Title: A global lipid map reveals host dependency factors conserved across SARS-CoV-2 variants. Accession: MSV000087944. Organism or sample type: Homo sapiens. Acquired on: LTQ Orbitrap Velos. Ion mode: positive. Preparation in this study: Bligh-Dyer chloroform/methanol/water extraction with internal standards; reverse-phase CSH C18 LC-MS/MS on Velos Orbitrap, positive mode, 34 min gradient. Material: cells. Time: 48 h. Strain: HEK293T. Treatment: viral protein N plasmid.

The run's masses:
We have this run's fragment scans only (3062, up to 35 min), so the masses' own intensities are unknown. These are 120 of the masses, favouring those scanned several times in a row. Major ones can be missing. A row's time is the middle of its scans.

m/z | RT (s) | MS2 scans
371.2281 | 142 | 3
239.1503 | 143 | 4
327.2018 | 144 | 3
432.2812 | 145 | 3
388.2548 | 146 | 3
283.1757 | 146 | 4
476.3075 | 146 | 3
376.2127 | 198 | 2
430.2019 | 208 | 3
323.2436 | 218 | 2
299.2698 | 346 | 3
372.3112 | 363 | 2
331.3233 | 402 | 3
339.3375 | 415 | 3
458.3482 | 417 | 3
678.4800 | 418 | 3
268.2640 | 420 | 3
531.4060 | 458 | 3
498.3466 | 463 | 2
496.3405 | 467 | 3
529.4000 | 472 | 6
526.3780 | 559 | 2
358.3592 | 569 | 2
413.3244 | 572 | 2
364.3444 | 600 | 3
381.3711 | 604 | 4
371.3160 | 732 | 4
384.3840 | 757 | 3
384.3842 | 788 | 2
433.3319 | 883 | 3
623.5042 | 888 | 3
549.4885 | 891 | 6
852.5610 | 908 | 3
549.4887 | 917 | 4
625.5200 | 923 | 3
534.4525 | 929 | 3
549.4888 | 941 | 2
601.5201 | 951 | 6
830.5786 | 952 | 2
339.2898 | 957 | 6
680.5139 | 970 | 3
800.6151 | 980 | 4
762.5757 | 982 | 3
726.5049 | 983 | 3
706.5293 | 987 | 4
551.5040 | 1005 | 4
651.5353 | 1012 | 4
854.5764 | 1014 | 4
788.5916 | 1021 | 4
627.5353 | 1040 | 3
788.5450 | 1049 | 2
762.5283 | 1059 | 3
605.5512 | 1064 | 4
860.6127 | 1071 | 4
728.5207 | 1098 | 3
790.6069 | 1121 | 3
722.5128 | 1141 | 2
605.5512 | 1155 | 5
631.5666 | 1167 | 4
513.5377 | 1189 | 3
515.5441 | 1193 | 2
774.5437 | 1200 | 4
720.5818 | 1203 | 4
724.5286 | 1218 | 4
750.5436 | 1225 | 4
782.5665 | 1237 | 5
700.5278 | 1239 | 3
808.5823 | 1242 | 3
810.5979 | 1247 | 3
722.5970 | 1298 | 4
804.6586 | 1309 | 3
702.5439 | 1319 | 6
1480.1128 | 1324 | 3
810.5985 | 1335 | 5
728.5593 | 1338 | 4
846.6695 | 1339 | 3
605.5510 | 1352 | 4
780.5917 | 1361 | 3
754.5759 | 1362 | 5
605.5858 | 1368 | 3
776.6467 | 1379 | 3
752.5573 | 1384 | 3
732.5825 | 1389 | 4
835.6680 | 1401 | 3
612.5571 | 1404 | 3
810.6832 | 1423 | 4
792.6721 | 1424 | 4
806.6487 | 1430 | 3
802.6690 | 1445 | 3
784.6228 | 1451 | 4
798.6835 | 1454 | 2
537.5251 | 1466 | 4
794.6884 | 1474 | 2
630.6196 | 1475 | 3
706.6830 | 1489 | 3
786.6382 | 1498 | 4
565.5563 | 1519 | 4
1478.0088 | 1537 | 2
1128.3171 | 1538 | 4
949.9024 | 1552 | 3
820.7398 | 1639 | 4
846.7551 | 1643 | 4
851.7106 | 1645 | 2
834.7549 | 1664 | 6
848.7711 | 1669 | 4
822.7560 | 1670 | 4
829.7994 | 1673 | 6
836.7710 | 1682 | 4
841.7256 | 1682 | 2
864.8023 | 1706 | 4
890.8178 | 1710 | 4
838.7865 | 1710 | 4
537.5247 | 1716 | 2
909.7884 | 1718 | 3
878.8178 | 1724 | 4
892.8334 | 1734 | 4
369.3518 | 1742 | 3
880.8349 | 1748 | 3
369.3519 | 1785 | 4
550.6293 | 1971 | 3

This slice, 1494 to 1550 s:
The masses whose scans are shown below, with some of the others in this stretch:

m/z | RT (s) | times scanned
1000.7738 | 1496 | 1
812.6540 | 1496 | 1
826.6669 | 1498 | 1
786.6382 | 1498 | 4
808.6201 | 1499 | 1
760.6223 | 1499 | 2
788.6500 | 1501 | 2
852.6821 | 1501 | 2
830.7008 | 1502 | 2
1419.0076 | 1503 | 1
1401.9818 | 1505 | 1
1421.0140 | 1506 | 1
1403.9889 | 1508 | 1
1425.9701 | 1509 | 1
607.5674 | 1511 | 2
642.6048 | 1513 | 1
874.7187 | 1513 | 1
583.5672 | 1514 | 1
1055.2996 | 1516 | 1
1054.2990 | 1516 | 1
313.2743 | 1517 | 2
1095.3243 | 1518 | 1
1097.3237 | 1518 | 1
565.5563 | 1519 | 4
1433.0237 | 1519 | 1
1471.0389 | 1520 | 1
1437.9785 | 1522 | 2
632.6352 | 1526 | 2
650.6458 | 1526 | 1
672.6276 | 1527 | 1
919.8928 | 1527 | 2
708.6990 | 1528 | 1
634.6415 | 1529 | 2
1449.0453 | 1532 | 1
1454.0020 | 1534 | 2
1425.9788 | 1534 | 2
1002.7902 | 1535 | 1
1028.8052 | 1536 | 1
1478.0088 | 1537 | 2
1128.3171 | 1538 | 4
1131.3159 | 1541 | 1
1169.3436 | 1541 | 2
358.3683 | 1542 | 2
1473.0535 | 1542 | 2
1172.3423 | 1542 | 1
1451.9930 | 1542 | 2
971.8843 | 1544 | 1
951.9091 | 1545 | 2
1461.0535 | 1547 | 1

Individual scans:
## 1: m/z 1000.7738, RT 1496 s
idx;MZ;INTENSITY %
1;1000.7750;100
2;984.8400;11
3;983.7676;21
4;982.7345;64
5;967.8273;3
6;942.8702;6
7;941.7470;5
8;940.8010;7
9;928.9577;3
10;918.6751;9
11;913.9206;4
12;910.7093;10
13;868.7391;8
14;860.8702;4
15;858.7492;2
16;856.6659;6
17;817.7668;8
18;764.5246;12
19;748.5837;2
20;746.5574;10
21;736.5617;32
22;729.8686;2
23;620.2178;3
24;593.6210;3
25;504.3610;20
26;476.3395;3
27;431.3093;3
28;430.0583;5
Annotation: Best ion formula, uncertain: C60H107NO8P+. This scan alone may not settle the call.

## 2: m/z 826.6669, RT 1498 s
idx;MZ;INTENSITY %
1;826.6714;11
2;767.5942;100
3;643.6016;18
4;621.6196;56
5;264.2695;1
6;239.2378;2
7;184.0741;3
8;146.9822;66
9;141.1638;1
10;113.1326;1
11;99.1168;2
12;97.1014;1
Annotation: Likely formula C46H94NO7P ([M+Na]+, ion C46H94NNaO7P+). Class: Glycerophospholipids.
Annotated peaks: 826.6714 C46H94NNaO7P+ (precursor); 767.5942 C43H85NaO7P+ loss of C3H9N; 621.6196 C41H81O3+; 146.9822 C2H5NaO4P+

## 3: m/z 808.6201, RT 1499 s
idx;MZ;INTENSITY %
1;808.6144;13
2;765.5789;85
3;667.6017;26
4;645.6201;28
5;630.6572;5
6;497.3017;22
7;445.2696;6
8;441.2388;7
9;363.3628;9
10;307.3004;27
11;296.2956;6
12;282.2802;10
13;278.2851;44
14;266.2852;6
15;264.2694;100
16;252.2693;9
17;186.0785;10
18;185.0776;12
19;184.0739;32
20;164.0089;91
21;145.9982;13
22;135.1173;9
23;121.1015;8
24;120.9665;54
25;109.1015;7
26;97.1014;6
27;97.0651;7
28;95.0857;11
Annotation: Best ion formula, uncertain: C47H87NO7P+. This scan alone may not settle the call.
Annotated peaks: 808.6144 C47H87NO7P+ (precursor); 765.5789 C45H82O7P+ loss of C2H5N; 667.6017 C45H79O3+; 645.6201 C43H81O3+; 630.6572 C43H84NO+; 497.3017 C27H46O6P+; 363.3628 C25H47O+; 307.3004 C21H39O+; 296.2956 C19H38NO+; 282.2802 C18H36NO+; 278.2851 C19H36N+; 266.2852 C18H36N+; 264.2694 C18H34N+; 252.2693 C17H34N+; 184.0739 C5H15NO4P+; 135.1173 C10H15+; 121.1015 C9H13+; 109.1015 C8H13+; 97.1014 C7H13+; 97.0651 C6H9O+; 95.0857 C7H11+

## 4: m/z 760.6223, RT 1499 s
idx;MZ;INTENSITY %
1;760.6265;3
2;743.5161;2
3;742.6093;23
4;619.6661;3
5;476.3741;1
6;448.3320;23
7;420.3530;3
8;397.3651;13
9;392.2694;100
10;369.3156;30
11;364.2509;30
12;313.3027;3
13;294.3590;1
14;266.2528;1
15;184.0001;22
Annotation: Best ion formula, uncertain: C43H87NO7P+. This scan alone may not settle the call.
Annotated peaks: 760.6265 C43H87NO7P+ (precursor); 742.6093 C43H85NO6P+ loss of H2O; 369.3156 C26H41O+; 184.0001 C3H7NO6P+

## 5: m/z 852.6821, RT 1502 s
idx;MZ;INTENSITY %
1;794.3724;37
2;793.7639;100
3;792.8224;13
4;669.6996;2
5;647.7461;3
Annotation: Best ion formula, uncertain: C48H96NNaO7P+. This scan alone may not settle the call. Much of the strong signal is not assigned to this ion.

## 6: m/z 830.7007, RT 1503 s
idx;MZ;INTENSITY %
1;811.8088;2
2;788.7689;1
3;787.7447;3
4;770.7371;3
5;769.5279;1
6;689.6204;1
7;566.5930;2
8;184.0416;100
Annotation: Best ion formula, uncertain: C48H97NO7P+. This scan alone may not settle the call. Much of the strong signal is not assigned to this ion.

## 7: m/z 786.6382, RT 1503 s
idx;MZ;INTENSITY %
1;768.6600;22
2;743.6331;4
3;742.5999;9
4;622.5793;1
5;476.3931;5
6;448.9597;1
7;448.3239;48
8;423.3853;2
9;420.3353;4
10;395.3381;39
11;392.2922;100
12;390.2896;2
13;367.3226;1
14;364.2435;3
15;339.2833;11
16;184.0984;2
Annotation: A weak lead: PE O-40:2, C45H88NO7P, [M+H]+.

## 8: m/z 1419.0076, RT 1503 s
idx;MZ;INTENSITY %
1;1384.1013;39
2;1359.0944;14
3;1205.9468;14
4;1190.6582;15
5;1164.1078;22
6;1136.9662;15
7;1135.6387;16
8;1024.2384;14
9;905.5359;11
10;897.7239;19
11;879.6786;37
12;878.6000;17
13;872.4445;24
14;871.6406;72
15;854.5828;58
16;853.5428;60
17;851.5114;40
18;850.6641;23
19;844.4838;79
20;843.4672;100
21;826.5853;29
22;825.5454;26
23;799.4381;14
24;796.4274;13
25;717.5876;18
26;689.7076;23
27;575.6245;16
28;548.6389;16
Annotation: Best ion formula, uncertain: C77H146NO17P2+. This scan alone may not settle the call. Much of the strong signal is not assigned to this ion.

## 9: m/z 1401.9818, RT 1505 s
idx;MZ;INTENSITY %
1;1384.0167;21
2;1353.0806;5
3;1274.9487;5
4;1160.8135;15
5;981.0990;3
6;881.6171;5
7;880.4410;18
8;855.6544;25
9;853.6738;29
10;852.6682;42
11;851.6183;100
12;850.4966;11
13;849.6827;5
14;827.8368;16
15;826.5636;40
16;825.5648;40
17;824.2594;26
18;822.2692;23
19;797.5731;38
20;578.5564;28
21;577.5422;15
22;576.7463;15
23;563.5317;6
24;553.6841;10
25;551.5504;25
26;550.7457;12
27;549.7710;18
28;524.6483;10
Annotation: Best ion formula, uncertain: C77H143O17P2+. This ion alone may not settle the call. Much of the strong signal is not assigned to this ion.

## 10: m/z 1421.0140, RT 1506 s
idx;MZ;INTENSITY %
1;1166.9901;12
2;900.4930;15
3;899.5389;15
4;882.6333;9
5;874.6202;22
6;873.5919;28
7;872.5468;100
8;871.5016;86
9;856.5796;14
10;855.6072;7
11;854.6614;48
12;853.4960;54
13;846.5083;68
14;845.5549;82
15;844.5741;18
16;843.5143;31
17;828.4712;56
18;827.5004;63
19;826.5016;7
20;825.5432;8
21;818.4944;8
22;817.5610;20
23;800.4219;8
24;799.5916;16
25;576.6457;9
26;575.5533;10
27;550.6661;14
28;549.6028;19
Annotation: Best ion formula, uncertain: C77H146NO17P2+. What was isolated is the M+2 isotope of that ion.

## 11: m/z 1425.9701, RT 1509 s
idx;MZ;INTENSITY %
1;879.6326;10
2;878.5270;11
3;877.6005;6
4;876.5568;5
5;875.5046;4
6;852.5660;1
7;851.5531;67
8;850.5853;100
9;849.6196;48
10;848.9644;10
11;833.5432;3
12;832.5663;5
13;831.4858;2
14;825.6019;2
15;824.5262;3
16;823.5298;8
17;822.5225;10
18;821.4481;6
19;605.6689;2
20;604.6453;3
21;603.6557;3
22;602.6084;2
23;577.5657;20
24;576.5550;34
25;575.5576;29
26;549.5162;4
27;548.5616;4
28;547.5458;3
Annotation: Best ion formula, uncertain: C77H142NaO17P2+. What was isolated is the M+2 isotope of that ion.

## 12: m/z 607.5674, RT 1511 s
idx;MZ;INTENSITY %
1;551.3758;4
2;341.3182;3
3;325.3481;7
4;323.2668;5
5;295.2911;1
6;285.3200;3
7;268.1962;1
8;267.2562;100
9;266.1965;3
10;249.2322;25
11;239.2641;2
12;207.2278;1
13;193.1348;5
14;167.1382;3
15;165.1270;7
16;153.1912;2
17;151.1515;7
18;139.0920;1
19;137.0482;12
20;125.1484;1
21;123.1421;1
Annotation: Composition C39H75O4+; not identified further. This scan alone may not settle the call. Much of the strong signal is not assigned to this ion.

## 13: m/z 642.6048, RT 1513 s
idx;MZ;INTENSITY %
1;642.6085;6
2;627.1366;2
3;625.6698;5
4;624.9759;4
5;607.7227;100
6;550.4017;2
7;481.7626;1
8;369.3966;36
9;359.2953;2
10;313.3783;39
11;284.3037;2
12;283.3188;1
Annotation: Composition C39H80NO5+; not identified further. This scan alone may not settle the call. Much of the strong signal is not assigned to this ion.

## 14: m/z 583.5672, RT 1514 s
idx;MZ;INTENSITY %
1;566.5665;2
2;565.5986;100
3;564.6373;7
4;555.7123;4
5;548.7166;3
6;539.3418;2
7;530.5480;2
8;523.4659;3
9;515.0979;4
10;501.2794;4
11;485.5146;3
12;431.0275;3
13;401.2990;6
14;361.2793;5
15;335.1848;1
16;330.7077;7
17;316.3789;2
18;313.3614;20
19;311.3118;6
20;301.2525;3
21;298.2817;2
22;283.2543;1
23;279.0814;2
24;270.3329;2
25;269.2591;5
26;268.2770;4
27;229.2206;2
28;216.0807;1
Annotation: Best ion formula, uncertain: C37H75O4+. This scan alone may not settle the call. Much of the strong signal is not assigned to this ion.

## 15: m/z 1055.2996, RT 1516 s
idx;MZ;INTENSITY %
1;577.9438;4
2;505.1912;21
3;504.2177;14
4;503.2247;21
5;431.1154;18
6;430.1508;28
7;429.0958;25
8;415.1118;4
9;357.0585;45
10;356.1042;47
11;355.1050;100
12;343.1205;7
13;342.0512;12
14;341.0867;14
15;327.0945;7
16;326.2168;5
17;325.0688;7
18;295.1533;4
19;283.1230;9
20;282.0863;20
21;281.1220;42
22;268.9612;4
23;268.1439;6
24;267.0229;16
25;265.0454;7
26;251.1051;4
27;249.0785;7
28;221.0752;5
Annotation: Likely siloxane background ion. This scan alone may not settle the call.

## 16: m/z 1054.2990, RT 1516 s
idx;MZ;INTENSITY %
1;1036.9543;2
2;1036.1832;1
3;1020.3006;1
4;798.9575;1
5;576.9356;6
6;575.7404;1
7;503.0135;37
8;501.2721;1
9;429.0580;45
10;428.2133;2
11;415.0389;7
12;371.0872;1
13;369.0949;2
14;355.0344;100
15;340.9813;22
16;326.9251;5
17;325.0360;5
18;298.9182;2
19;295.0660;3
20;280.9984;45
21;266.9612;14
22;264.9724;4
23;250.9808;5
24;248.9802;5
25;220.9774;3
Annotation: Likely siloxane background ion. This scan alone may not settle the call.

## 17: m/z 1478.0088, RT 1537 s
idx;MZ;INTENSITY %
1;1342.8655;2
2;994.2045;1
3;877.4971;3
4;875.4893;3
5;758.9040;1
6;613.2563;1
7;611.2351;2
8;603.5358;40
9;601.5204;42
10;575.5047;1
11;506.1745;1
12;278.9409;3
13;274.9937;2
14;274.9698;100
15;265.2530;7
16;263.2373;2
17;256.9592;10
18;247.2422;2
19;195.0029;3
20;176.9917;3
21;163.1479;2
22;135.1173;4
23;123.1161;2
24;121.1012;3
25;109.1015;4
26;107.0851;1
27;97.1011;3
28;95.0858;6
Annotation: A weak lead: CL 72:5, C81H148O17P2, [M+Na]+.
Annotated peaks: 274.9698 C3H10NaO9P2+; 265.2530 C18H33O+; 256.9592 C3H8NaO8P2+; 109.1015 C8H13+; 95.0858 C7H11+

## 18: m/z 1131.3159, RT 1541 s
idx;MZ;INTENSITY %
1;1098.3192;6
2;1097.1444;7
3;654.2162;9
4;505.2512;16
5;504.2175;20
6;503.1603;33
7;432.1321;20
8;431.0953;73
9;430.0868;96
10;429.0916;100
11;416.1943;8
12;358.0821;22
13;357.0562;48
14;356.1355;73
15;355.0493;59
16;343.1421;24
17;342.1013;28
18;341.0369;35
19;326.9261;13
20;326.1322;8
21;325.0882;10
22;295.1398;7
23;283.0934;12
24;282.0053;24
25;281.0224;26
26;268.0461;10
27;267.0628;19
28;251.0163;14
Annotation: Best ion formula, uncertain: C50H60NaO28+.
Annotated peaks: 431.0953 C19H20NaO10+; 430.0868 C19H19NaO10+•; 358.0821 C20H15NaO5+•; 355.0493 C9H16NaO13+; 342.1013 C24H15NaO+•; 295.1398 C12H23O8+; 283.0934 C15H16NaO4+; 267.0628 C14H12NaO4+; 251.0163 C9H8NaO7+

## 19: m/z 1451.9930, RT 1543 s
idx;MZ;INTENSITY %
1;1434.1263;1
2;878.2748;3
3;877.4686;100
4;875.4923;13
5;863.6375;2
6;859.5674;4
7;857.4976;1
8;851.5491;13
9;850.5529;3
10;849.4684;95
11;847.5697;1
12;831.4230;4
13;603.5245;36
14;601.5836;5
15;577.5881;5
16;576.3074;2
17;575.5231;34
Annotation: Best ion formula, uncertain: C79H146NaO17P2+. This scan alone may not settle the call. Much of the strong signal is not assigned to this ion.

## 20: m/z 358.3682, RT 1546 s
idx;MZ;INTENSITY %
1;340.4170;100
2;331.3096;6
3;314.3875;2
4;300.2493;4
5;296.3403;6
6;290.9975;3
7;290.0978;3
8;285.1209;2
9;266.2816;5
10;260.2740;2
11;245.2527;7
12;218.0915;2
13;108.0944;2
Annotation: Best ion formula, uncertain: C22H48NO2+. Much of the strong signal is not assigned to this ion.

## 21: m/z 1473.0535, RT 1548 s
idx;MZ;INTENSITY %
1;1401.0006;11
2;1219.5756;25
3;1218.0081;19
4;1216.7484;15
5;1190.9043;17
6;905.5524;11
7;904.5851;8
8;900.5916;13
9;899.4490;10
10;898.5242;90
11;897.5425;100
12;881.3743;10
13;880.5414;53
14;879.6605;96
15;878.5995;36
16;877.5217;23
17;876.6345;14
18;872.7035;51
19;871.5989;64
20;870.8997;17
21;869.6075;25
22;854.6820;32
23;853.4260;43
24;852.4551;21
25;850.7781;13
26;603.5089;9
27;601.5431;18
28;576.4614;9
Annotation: Elutes with scan 17, and together they fit one molecule, C81H148O17P2, as [M+Na]+ there and [M+NH4]+ here. So this ion is probably C81H152NO17P2+.

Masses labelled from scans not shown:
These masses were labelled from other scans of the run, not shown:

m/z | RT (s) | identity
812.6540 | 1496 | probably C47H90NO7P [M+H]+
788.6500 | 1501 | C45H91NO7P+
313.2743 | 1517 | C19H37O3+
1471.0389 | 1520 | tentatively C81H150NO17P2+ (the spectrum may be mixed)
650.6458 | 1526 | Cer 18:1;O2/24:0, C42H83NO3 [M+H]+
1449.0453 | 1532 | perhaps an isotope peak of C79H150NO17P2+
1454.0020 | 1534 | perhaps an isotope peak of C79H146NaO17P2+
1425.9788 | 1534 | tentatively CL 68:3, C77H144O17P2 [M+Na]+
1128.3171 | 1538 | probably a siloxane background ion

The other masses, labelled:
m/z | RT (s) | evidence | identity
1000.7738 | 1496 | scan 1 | tentatively C60H107NO8P+
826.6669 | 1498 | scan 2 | probably C46H94NO7P [M+Na]+
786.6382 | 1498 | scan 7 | tentatively PE O-40:2, C45H88NO7P [M+H]+
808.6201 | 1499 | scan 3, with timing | tentatively C47H87NO7P+, though it may just be [M+Na]+ of the molecule that gives 786.6382 (tentatively PE O-40:2)
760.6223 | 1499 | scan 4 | tentatively C43H87NO7P+
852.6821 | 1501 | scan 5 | tentatively C48H96NNaO7P+ (the spectrum may be mixed)
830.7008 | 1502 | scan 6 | tentatively C48H97NO7P+ (the spectrum may be mixed)
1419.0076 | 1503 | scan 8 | tentatively C77H146NO17P2+ (the spectrum may be mixed)
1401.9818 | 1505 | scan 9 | tentatively C77H143O17P2+ (the spectrum may be mixed)
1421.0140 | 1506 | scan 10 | perhaps an isotope peak of C77H146NO17P2+
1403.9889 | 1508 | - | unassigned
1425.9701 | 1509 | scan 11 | perhaps an isotope peak of C77H142NaO17P2+
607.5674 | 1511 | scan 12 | probably C39H75O4+ (the spectrum may be mixed)
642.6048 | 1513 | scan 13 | probably C39H80NO5+ (the spectrum may be mixed)
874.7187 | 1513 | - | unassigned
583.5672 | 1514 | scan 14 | tentatively C37H75O4+ (the spectrum may be mixed)
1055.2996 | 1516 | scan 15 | probably a siloxane background ion
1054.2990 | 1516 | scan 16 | probably a siloxane background ion
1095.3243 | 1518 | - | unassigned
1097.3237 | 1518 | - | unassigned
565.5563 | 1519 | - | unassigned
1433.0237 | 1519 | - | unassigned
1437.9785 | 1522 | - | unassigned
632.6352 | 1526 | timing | probably [M+H-H2O]+ of the molecule that gives 650.6458 (Cer 18:1;O2/24:0)
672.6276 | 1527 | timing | probably [M+Na]+ of the molecule that gives 650.6458 (Cer 18:1;O2/24:0)
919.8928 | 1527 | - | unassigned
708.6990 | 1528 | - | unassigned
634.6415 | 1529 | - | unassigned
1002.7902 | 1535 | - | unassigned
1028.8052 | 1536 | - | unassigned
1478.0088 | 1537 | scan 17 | tentatively CL 72:5, C81H148O17P2 [M+Na]+
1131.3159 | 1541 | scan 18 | tentatively C50H60NaO28+
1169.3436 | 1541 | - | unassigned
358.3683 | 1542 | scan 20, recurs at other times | tentatively C22H48NO2+ (the spectrum may be mixed) (perhaps background, or a peak's tail)
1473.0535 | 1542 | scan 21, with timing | probably [M+NH4]+ of the molecule that gives 1478.0088 (tentatively CL 72:5)
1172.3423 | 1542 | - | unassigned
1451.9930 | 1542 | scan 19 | tentatively C79H146NaO17P2+ (the spectrum may be mixed)
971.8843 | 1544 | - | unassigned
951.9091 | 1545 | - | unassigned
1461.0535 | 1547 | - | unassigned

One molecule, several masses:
- At 1526 s, 3 masses probably come from one molecule, Cer 18:1;O2/24:0 (C42H83NO3): 650.6458 [M+H]+, 672.6276 [M+Na]+ and 632.6352 [M+H-H2O]+.
- At 1537 s, 2 masses probably come from one molecule, tentatively CL 72:5 (C81H148O17P2): 1478.0088 [M+Na]+ and 1473.0535 [M+NH4]+.